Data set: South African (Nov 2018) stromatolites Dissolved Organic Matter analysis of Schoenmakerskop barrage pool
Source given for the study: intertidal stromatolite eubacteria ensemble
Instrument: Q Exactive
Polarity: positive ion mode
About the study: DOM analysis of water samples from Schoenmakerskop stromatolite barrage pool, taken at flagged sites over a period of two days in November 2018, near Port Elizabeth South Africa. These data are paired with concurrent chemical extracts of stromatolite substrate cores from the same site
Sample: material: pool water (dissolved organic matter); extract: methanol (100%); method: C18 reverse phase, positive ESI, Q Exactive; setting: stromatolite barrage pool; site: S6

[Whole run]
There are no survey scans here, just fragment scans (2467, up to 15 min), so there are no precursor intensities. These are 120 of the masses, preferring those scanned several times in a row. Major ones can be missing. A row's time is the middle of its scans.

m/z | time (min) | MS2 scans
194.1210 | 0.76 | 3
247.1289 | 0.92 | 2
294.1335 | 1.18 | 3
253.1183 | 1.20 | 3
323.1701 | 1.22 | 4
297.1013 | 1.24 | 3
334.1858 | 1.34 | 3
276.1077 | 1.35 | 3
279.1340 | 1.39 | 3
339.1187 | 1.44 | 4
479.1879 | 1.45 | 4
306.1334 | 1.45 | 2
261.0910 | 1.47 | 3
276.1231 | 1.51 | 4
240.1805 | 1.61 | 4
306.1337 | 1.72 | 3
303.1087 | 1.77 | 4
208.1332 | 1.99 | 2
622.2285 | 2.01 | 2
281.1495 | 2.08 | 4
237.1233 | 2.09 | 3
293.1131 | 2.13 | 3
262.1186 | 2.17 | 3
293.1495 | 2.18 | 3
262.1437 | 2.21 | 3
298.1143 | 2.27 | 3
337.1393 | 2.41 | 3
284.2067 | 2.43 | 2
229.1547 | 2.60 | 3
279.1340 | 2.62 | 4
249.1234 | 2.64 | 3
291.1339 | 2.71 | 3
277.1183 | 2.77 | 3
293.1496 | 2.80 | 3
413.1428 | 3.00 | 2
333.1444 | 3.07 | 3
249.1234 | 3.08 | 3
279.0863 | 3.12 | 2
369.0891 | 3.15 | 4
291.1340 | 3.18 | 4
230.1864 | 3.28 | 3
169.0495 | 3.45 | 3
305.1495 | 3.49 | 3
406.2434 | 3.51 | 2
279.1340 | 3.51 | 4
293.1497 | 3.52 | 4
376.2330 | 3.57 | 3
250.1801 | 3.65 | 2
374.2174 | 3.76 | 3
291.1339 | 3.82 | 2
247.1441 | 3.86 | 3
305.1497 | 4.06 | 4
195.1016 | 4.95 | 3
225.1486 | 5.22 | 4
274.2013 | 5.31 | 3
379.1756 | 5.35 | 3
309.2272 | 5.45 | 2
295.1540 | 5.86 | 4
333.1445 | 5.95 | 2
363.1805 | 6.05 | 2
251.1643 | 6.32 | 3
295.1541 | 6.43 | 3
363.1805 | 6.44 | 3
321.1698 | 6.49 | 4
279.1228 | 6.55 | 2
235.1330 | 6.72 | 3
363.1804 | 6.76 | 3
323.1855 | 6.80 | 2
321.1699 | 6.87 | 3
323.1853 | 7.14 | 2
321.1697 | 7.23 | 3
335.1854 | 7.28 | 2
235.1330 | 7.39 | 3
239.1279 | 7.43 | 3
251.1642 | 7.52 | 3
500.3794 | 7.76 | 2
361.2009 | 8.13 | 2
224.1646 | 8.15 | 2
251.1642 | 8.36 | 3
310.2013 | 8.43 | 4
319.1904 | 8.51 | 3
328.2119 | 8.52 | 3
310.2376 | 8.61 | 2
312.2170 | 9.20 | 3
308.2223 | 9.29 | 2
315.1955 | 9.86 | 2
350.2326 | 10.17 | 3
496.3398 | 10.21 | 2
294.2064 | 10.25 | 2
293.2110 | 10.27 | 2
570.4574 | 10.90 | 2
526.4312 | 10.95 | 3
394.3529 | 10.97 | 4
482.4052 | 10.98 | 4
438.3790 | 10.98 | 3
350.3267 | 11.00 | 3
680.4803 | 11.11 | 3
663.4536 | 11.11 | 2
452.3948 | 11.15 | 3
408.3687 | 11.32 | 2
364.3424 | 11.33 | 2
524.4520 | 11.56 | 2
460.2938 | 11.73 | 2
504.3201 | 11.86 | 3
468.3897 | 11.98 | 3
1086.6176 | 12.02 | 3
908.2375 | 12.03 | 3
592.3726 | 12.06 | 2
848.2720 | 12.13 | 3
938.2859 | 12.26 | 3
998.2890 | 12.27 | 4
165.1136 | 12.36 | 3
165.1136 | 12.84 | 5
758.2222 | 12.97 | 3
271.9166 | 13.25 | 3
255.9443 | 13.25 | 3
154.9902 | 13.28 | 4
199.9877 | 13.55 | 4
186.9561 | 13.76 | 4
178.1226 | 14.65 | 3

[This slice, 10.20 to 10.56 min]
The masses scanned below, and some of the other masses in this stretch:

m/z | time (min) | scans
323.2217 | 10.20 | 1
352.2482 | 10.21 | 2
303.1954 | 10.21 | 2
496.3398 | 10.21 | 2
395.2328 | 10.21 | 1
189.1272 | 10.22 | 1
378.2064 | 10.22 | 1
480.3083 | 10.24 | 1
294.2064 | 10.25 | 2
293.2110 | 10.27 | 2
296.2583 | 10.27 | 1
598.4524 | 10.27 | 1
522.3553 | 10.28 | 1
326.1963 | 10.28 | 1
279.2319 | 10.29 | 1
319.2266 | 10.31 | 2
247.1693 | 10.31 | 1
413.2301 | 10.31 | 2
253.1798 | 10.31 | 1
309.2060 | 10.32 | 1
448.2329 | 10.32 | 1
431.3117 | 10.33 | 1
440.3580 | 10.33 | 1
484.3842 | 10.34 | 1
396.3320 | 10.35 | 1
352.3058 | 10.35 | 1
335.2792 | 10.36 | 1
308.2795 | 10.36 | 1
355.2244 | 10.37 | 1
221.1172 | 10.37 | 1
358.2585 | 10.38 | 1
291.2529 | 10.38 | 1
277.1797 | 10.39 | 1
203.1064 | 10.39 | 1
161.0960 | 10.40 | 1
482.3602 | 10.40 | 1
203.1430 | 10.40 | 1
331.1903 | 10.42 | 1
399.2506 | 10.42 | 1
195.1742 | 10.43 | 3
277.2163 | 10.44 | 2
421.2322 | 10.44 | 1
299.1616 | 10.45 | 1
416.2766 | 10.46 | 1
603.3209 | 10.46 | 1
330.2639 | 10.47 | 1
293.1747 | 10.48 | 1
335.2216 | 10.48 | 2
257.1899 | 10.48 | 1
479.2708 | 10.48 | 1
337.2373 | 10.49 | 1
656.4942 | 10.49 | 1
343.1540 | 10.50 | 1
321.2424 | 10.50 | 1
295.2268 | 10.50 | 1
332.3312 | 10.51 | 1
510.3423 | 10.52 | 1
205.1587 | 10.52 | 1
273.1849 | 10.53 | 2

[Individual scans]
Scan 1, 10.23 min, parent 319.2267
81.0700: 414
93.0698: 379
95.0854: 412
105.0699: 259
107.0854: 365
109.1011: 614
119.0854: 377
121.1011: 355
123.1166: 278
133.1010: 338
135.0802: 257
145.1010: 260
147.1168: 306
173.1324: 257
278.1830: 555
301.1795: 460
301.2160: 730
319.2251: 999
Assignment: Composition C20H31O3+; not identified further.
Fragment ions:
- 81.0700 C6H9+
- 93.0698 C7H9+
- 95.0854 C7H11+
- 105.0699 C8H9+
- 107.0854 C8H11+
- 109.1011 C8H13+
- 119.0854 C9H11+
- 123.1166 C9H15+
- 145.1010 C11H13+
- 147.1168 C11H15+
- 173.1324 C13H17+
- 301.2160 C20H29O2+
- 319.2251 C20H31O3+ precursor

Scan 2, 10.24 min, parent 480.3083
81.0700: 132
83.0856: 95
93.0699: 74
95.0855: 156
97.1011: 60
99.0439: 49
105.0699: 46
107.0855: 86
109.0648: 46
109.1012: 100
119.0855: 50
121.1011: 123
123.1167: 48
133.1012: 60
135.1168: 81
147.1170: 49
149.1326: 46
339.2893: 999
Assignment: [M+H]+ of LPE 18:1, C23H46NO7P (rule-based lipid annotation). Double-bond position and branching are not determined.
Fragment ions:
- 81.0700 C6H9+
- 83.0856 C6H11+
- 93.0699 C7H9+
- 95.0855 C7H11+
- 97.1011 C7H13+
- 99.0439 C5H7O2+
- 105.0699 C8H9+
- 107.0855 C8H11+
- 109.0648 C7H9O+
- 109.1012 C8H13+
- 119.0855 C9H11+
- 123.1167 C9H15+
- 135.1168 C10H15+
- 147.1170 C11H15+
- 149.1326 C11H17+
- 339.2893 C21H39O3+

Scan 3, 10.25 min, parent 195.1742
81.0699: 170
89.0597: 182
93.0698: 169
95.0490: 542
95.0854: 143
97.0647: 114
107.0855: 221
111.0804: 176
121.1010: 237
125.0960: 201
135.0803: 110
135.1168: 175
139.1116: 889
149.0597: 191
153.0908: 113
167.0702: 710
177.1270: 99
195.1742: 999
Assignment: C13H23O+; most likely C13H22O as [M+H]+. No structure assigned.
Fragment ions:
- 81.0699 C6H9+
- 93.0698 C7H9+
- 95.0490 C6H7O+
- 95.0854 C7H11+
- 97.0647 C6H9O+
- 107.0855 C8H11+
- 111.0804 C7H11O+
- 125.0960 C8H13O+
- 135.1168 C10H15+
- 139.1116 C9H15O+
- 195.1742 C13H23O+ precursor

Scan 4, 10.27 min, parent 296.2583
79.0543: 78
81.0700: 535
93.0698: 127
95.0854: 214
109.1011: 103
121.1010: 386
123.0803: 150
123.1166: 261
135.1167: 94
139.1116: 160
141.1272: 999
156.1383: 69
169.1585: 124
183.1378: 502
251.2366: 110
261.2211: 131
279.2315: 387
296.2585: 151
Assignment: Composition C18H34NO2+; not identified further.
Fragment ions:
- 79.0543 C6H7+
- 81.0700 C6H9+
- 93.0698 C7H9+
- 95.0854 C7H11+
- 109.1011 C8H13+
- 123.1166 C9H15+
- 135.1167 C10H15+
- 139.1116 C9H15O+
- 141.1272 C9H17O+
- 156.1383 C9H18NO+
- 169.1585 C11H21O+
- 183.1378 C11H19O2+
- 251.2366 C17H31O+
- 261.2211 C18H29O+
- 279.2315 C18H31O2+
- 296.2585 C18H34NO2+ precursor

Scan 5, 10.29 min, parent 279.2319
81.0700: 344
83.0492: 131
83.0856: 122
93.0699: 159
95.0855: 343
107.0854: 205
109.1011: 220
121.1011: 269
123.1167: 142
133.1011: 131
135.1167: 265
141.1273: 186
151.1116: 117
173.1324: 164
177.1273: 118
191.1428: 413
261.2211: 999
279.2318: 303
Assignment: Composition C18H31O2+; not identified further.
Fragment ions:
- 81.0700 C6H9+
- 83.0492 C5H7O+
- 83.0856 C6H11+
- 93.0699 C7H9+
- 95.0855 C7H11+
- 107.0854 C8H11+
- 109.1011 C8H13+
- 123.1167 C9H15+
- 135.1167 C10H15+
- 141.1273 C9H17O+
- 151.1116 C10H15O+
- 177.1273 C12H17O+
- 191.1428 C13H19O+
- 261.2211 C18H29O+
- 279.2318 C18H31O2+ precursor

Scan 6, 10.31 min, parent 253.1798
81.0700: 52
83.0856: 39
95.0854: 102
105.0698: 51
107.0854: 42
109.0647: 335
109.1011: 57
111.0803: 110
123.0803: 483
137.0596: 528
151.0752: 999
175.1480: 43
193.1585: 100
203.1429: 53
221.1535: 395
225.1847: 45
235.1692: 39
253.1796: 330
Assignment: Composition C15H25O3+; not identified further.
Fragment ions:
- 81.0700 C6H9+
- 95.0854 C7H11+
- 105.0698 C8H9+
- 107.0854 C8H11+
- 109.0647 C7H9O+
- 109.1011 C8H13+
- 111.0803 C7H11O+
- 137.0596 C8H9O2+
- 151.0752 C9H11O2+
- 175.1480 C13H19+
- 193.1585 C13H21O+
- 203.1429 C14H19O+
- 221.1535 C14H21O2+
- 225.1847 C14H25O2+
- 253.1796 C15H25O3+ precursor

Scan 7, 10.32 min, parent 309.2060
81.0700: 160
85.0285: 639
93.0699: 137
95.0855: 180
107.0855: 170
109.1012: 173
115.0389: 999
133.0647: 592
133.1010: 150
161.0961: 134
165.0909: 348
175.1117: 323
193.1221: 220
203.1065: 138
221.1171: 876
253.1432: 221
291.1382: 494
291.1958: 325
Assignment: Composition C18H29O4+; not identified further.
Fragment ions:
- 81.0700 C6H9+
- 85.0285 C4H5O2+
- 93.0699 C7H9+
- 95.0855 C7H11+
- 107.0855 C8H11+
- 109.1012 C8H13+
- 115.0389 C5H7O3+
- 133.0647 C9H9O+
- 161.0961 C11H13O+
- 165.0909 C10H13O2+
- 175.1117 C12H15O+
- 193.1221 C12H17O2+
- 221.1171 C13H17O3+
- 253.1432 C14H21O4+
- 291.1958 C18H27O3+

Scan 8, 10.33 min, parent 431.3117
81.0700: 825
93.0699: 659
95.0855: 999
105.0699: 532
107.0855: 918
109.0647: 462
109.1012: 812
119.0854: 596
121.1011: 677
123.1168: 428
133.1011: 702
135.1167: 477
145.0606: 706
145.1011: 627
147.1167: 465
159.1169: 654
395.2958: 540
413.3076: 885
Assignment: C22H43N2O6+; most likely C22H42N2O6 as [M+H]+. No structure assigned. This scan alone may not settle the call.
Fragment ions:
- 81.0700 C6H9+
- 93.0699 C7H9+
- 95.0855 C7H11+
- 105.0699 C8H9+
- 107.0855 C8H11+
- 109.0647 C7H9O+
- 109.1012 C8H13+
- 119.0854 C9H11+
- 123.1168 C9H15+
- 135.1167 C10H15+
- 145.0606 C5H9N2O3+
- 145.1011 C11H13+
- 147.1167 C11H15+
- 159.1169 C12H15+

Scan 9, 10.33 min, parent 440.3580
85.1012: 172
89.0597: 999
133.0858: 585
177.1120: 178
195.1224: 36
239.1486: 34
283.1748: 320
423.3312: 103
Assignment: C22H50NO7+; most likely C22H46O7 as [M+NH4]+. No structure assigned. Class: Organooxygen compounds.
Structure candidates for C22H46O7 [M+NH4]+, most likely first:
- 0.45 CCCCCCCCCCOCCOCCOCCOCCOCCOCCO
- 0.06 CC(C)CCCCCCCOCCOCCOCCOCCOCCOCCO
- 0.49 other
Fragment ions:
- 85.1012 C6H13+
- 89.0597 C4H9O2+
- 177.1120 C8H17O4+
- 283.1748 C12H27O7+
- 423.3312 C22H47O7+

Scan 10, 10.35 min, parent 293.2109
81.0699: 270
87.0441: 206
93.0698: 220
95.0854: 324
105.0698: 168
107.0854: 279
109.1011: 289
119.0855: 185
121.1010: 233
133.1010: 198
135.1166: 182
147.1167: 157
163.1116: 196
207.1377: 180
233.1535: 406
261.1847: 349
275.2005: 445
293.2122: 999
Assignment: Composition C18H29O3+; not identified further.
Fragment ions:
- 81.0699 C6H9+
- 87.0441 C4H7O2+
- 93.0698 C7H9+
- 95.0854 C7H11+
- 105.0698 C8H9+
- 107.0854 C8H11+
- 109.1011 C8H13+
- 119.0855 C9H11+
- 135.1166 C10H15+
- 147.1167 C11H15+
- 163.1116 C11H15O+
- 207.1377 C13H19O2+
- 233.1535 C15H21O2+
- 261.1847 C17H25O2+
- 275.2005 C18H27O2+
- 293.2122 C18H29O3+ precursor

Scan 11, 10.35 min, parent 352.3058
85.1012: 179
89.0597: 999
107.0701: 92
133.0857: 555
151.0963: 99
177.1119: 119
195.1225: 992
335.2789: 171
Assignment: C18H42NO5+; most likely C18H38O5 as [M+NH4]+. No structure assigned. Class: Organooxygen compounds.
Structure candidates for C18H38O5 [M+NH4]+, most likely first:
- 0.37 2-[2-[2-(2-decoxyethoxy)ethoxy]ethoxy]ethanol, CCCCCCCCCCOCCOCCOCCOCCO
- 0.05 2-[2-[2-[2-(8-methylnonoxy)ethoxy]ethoxy]ethoxy]ethanol, CC(C)CCCCCCCOCCOCCOCCOCCO
- 0.58 other
Fragment ions:
- 85.1012 C6H13+
- 107.0701 C4H11O3+
- 151.0963 C6H15O4+
- 195.1225 C8H19O5+
- 335.2789 C18H39O5+

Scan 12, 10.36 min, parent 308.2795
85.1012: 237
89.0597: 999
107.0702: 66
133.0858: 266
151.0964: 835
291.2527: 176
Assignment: Tentatively 2-[2-(2-decoxyethoxy)ethoxy]ethanol, CCCCCCCCCCOCCOCCOCCO or a related isomer (C16H34O4, [M+NH4]+).
Fragment ions:
- 85.1012 C6H13+
- 107.0702 C4H11O3+
- 151.0964 C6H15O4+
- 291.2527 C16H35O4+

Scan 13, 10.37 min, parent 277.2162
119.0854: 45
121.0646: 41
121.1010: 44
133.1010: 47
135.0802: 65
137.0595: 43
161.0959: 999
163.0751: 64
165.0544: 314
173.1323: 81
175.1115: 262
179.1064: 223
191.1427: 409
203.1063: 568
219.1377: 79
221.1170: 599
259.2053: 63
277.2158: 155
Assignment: Composition C18H29O2+; not identified further.
Fragment ions:
- 119.0854 C9H11+
- 121.0646 C8H9O+
- 137.0595 C8H9O2+
- 161.0959 C11H13O+
- 163.0751 C10H11O2+
- 173.1323 C13H17+
- 175.1115 C12H15O+
- 179.1064 C11H15O2+
- 191.1427 C13H19O+
- 219.1377 C14H19O2+
- 259.2053 C18H27O+
- 277.2158 C18H29O2+ precursor

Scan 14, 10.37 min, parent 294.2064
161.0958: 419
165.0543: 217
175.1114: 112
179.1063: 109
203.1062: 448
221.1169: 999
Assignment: Composition C17H28NO3+; not identified further. Class: Benzene and substituted derivatives.
Fragment ions:
- 161.0958 C11H13O+
- 165.0543 C9H9O3+
- 175.1114 C12H15O+
- 179.1063 C11H15O2+
- 221.1169 C13H17O3+

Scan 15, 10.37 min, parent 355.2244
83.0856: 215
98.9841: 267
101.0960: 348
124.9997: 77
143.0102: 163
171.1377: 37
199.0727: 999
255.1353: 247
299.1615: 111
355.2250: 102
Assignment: C16H36O6P+; most likely C16H35O6P as [M+H]+. No structure assigned. Class: Organic phosphoric acids and derivatives.
Structure candidates for C16H35O6P [M+H]+, most likely first:
- 0.22 CCCCOCCOP(=O)(OCCCC)OCCOCCCC (in silico)
- 0.78 other
Fragment ions:
- 83.0856 C6H11+
- 98.9841 H4O4P+
- 101.0960 C6H13O+
- 124.9997 C2H6O4P+
- 143.0102 C2H8O5P+
- 199.0727 C6H16O5P+
- 255.1353 C10H24O5P+
- 299.1615 C12H28O6P+
- 355.2250 C16H36O6P+ precursor

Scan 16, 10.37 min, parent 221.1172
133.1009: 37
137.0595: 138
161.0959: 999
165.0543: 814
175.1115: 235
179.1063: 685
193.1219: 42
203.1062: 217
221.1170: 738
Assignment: Composition C13H17O3+; not identified further.
Fragment ions:
- 137.0595 C8H9O2+
- 161.0959 C11H13O+
- 165.0543 C9H9O3+
- 175.1115 C12H15O+
- 179.1063 C11H15O2+
- 193.1219 C12H17O2+
- 203.1062 C13H15O2+
- 221.1170 C13H17O3+ precursor

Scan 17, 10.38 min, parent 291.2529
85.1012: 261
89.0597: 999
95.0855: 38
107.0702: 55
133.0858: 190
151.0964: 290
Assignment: Elutes with scan 12, and together they fit one molecule, C16H34O4, as [M+NH4]+ there and [M+H]+ here. So this ion is probably C16H35O4+.
Fragment ions:
- 85.1012 C6H13+
- 107.0702 C4H11O3+
- 151.0964 C6H15O4+

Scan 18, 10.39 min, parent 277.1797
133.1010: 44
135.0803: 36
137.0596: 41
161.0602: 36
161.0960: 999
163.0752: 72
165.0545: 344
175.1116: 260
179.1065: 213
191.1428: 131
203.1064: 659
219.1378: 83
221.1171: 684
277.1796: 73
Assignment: Composition C17H25O3+; not identified further.
Structure candidates for C17H24O3 [M+H]+, most likely first:
- 0.10 CC(C)(C)C1=CC(=CC(=O)CO)C=C(C(C)(C)C)C1=O
- 0.90 other
Fragment ions:
- 137.0596 C8H9O2+
- 161.0960 C11H13O+
- 163.0752 C10H11O2+
- 165.0545 C9H9O3+
- 175.1116 C12H15O+
- 179.1065 C11H15O2+
- 191.1428 C13H19O+
- 203.1064 C13H15O2+
- 219.1378 C14H19O2+
- 221.1171 C13H17O3+
- 277.1796 C17H25O3+ precursor

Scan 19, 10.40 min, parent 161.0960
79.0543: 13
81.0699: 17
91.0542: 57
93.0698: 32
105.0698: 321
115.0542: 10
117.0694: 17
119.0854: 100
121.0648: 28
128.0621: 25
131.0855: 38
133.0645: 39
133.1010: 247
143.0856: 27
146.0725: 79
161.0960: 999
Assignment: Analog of 4-Phenyl-3-buten-2-one (CC(=O)C=Cc1ccccc1); mass difference +14.0157, +CH2. Formula C11H12O, [M+H]+. Suggests one more CH2 (methylated form or homolog). The formula is firmer than the structure.
Fragment ions:
- 79.0543 C6H7+
- 91.0542 C7H7+
- 93.0698 C7H9+
- 105.0698 C8H9+
- 115.0542 C9H7+
- 117.0694 C9H9+
- 119.0854 C9H11+
- 121.0648 C8H9O+
- 131.0855 C10H11+
- 143.0856 C11H11+
- 146.0725 C10H10O+•
- 161.0960 C11H13O+ precursor

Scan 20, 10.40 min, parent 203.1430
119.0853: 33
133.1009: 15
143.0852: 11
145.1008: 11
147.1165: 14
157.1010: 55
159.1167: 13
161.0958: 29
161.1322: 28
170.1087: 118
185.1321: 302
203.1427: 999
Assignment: Composition C14H19O+; not identified further.
Fragment ions:
- 119.0853 C9H11+
- 147.1165 C11H15+
- 157.1010 C12H13+
- 159.1167 C12H15+
- 161.0958 C11H13O+
- 161.1322 C12H17+
- 170.1087 C13H14+•
- 185.1321 C14H17+
- 203.1427 C14H19O+ precursor

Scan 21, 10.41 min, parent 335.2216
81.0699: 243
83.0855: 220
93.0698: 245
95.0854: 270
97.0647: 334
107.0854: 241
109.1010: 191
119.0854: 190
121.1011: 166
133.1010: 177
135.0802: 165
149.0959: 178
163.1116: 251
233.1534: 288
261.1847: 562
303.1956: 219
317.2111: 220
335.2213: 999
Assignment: C20H31O4+; most likely C20H30O4 as [M+H]+. No structure assigned.
Fragment ions:
- 81.0699 C6H9+
- 83.0855 C6H11+
- 93.0698 C7H9+
- 95.0854 C7H11+
- 97.0647 C6H9O+
- 107.0854 C8H11+
- 109.1010 C8H13+
- 119.0854 C9H11+
- 149.0959 C10H13O+
- 163.1116 C11H15O+
- 233.1534 C15H21O2+
- 261.1847 C17H25O2+
- 303.1956 C19H27O3+
- 317.2111 C20H29O3+
- 335.2213 C20H31O4+ precursor

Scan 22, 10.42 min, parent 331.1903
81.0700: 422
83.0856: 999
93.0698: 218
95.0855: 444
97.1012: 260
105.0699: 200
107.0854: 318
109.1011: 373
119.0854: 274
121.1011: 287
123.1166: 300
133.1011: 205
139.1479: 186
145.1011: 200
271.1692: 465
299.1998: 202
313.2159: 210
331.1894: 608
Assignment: Composition C20H27O4+; not identified further.
Fragment ions:
- 81.0700 C6H9+
- 83.0856 C6H11+
- 93.0698 C7H9+
- 95.0855 C7H11+
- 97.1012 C7H13+
- 105.0699 C8H9+
- 107.0854 C8H11+
- 109.1011 C8H13+
- 119.0854 C9H11+
- 123.1166 C9H15+
- 139.1479 C10H19+
- 145.1011 C11H13+
- 271.1692 C18H23O2+
- 331.1894 C20H27O4+ precursor

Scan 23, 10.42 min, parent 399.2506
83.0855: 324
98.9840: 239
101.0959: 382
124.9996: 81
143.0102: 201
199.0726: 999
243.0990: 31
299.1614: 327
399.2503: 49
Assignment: Neutral formula C18H39O7P ([M+H]+); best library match Tri(butoxyethyl)phosphate, SMILES CCCCOCCOP(=O)(OCCOCCCC)OCCOCCCC. (Organic phosphoric acids and derivatives).
Fragment ions:
- 83.0855 C6H11+
- 98.9840 H4O4P+
- 101.0959 C6H13O+
- 124.9996 C2H6O4P+
- 143.0102 C2H8O5P+
- 199.0726 C6H16O5P+
- 243.0990 C8H20O6P+
- 299.1614 C12H28O6P+
- 399.2503 C18H40O7P+ precursor

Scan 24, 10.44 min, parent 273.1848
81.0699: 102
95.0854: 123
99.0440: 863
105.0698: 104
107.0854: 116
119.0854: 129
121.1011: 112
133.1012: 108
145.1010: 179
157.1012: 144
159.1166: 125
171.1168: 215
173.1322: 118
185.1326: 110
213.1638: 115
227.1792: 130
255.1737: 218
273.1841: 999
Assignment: Composition C18H25O2+; not identified further.
Fragment ions:
- 81.0699 C6H9+
- 95.0854 C7H11+
- 99.0440 C5H7O2+
- 105.0698 C8H9+
- 107.0854 C8H11+
- 119.0854 C9H11+
- 145.1010 C11H13+
- 157.1012 C12H13+
- 159.1166 C12H15+
- 171.1168 C13H15+
- 173.1322 C13H17+
- 185.1326 C14H17+
- 213.1638 C16H21+
- 227.1792 C17H23+
- 255.1737 C18H23O+
- 273.1841 C18H25O2+ precursor

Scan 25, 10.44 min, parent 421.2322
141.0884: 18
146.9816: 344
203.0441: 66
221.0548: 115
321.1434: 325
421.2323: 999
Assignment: Comes out with scan 23, and together they fit one molecule, C18H39O7P, as [M+H]+ there and [M+Na]+ here. So this ion is probably C18H39NaO7P+.
Structure candidates for C18H39O7P [M+Na]+, most likely first:
- 0.17 Tri(butoxyethyl)phosphate, CCCCOCCOP(=O)(OCCOCCCC)OCCOCCCC
- 0.83 other
Fragment ions:
- 141.0884 C6H14NaO2+
- 146.9816 C2H5NaO4P+
- 203.0441 C6H13NaO4P+
- 221.0548 C6H15NaO5P+
- 321.1434 C12H27NaO6P+
- 421.2323 C18H39NaO7P+ precursor

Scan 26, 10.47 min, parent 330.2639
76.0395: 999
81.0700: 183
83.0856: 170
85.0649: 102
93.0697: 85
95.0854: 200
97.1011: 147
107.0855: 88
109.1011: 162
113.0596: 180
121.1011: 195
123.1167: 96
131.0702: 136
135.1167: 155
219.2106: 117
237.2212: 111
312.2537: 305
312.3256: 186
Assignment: Composition C18H36NO4+; not identified further. Class: Carboxylic acids and derivatives.
Fragment ions:
- 76.0395 C2H6NO2+
- 81.0700 C6H9+
- 83.0856 C6H11+
- 85.0649 C5H9O+
- 93.0697 C7H9+
- 95.0854 C7H11+
- 97.1011 C7H13+
- 107.0855 C8H11+
- 109.1011 C8H13+
- 113.0596 C6H9O2+
- 123.1167 C9H15+
- 131.0702 C6H11O3+
- 135.1167 C10H15+
- 219.2106 C16H27+
- 237.2212 C16H29O+
- 312.2537 C18H34NO3+

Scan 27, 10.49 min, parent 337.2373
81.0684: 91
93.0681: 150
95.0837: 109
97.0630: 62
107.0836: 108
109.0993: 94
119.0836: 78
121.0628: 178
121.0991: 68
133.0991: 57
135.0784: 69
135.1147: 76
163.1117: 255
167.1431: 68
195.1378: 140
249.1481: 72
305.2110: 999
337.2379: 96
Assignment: Composition C20H33O4+; not identified further. This scan alone may not settle the call.
Fragment ions:
- 163.1117 C11H15O+
- 167.1431 C11H19O+
- 195.1378 C12H19O2+
- 249.1481 C15H21O3+
- 305.2110 C19H29O3+
- 337.2379 C20H33O4+ precursor

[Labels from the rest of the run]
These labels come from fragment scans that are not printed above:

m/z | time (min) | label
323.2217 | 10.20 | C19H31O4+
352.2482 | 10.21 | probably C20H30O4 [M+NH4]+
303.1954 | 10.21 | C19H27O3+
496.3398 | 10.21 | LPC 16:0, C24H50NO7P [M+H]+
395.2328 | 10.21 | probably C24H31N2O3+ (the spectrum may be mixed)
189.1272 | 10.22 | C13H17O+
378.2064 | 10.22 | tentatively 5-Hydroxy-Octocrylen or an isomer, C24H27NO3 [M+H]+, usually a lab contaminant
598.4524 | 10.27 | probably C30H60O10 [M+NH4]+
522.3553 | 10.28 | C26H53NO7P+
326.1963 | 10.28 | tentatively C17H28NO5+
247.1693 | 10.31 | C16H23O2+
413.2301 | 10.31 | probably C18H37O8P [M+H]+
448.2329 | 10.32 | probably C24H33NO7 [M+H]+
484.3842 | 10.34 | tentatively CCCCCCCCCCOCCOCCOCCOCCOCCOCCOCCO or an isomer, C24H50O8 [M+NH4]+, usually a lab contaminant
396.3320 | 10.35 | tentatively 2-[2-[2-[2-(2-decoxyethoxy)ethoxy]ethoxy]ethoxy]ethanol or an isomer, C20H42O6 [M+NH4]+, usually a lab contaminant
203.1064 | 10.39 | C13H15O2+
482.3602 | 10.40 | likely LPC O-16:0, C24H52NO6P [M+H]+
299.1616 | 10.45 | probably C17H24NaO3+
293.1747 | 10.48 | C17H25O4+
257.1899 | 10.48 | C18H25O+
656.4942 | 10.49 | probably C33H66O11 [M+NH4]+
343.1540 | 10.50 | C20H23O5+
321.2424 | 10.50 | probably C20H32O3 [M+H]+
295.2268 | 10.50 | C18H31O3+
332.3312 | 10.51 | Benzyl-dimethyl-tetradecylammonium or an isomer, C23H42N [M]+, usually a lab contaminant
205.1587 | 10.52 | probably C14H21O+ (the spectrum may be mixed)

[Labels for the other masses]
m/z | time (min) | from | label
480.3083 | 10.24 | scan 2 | LPE 18:1, C23H46NO7P [M+H]+
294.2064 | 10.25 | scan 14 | C17H28NO3+
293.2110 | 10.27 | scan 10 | C18H29O3+
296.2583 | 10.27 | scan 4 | C18H34NO2+
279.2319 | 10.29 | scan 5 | C18H31O2+
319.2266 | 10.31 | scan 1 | C20H31O3+
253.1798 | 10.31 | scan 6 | C15H25O3+
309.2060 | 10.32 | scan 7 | C18H29O4+
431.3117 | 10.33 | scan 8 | probably C22H42N2O6 [M+H]+
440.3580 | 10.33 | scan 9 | probably C22H46O7 [M+NH4]+, in a PEG-type series, so probably a contaminant
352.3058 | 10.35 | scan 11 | probably C18H38O5 [M+NH4]+, in a PEG-type series, so probably a contaminant
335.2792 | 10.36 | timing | probably [M+H]+ of the molecule that gives 352.3058 (C18H38O5), in a PEG-type series, so probably a contaminant
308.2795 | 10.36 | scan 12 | tentatively 2-[2-(2-decoxyethoxy)ethoxy]ethanol or an isomer, C16H34O4 [M+NH4]+, usually a lab contaminant
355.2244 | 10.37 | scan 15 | probably C16H35O6P [M+H]+
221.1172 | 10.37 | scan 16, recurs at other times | C13H17O3+ (perhaps background, or a peak's tail)
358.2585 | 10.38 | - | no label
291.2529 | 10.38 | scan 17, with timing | probably [M+H]+ of the molecule that gives 308.2795 (tentatively 2-[2-(2-decoxyethoxy)ethoxy]ethanol or an isomer), usually a lab contaminant
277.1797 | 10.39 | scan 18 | C17H25O3+
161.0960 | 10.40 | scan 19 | probably C11H12O [M+H]+
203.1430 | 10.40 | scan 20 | C14H19O+
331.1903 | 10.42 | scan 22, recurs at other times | C20H27O4+ (perhaps background, or a peak's tail)
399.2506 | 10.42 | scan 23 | putatively Tri(butoxyethyl)phosphate, C18H39O7P [M+H]+, usually a lab contaminant
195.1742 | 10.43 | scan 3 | probably C13H22O [M+H]+
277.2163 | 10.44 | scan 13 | C18H29O2+
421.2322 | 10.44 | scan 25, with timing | probably [M+Na]+ of the molecule that gives 399.2506 (putatively Tri(butoxyethyl)phosphate), usually a lab contaminant
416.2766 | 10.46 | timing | probably [M+NH4]+ of the molecule that gives 399.2506 (putatively Tri(butoxyethyl)phosphate), usually a lab contaminant
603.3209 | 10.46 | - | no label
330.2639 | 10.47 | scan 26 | C18H36NO4+
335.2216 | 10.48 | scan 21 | probably C20H30O4 [M+H]+
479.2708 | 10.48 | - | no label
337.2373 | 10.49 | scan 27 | probably C20H33O4+
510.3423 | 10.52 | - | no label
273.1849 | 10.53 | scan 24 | C18H25O2+

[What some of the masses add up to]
- At 10.35 min, 2 masses probably come from one molecule, C18H38O5, in a PEG-type series, so probably a contaminant: 352.3058 [M+NH4]+ and 335.2792 [M+H]+.
- At 10.36 min, 2 masses probably come from one molecule, tentatively 2-[2-(2-decoxyethoxy)ethoxy]ethanol or an isomer (C16H34O4), usually a lab contaminant: 308.2795 [M+NH4]+ and 291.2529 [M+H]+.
- At 10.42 min, 3 masses probably come from one molecule, putatively Tri(butoxyethyl)phosphate (C18H39O7P), usually a lab contaminant: 399.2506 [M+H]+, 421.2322 [M+Na]+ and 416.2766 [M+NH4]+.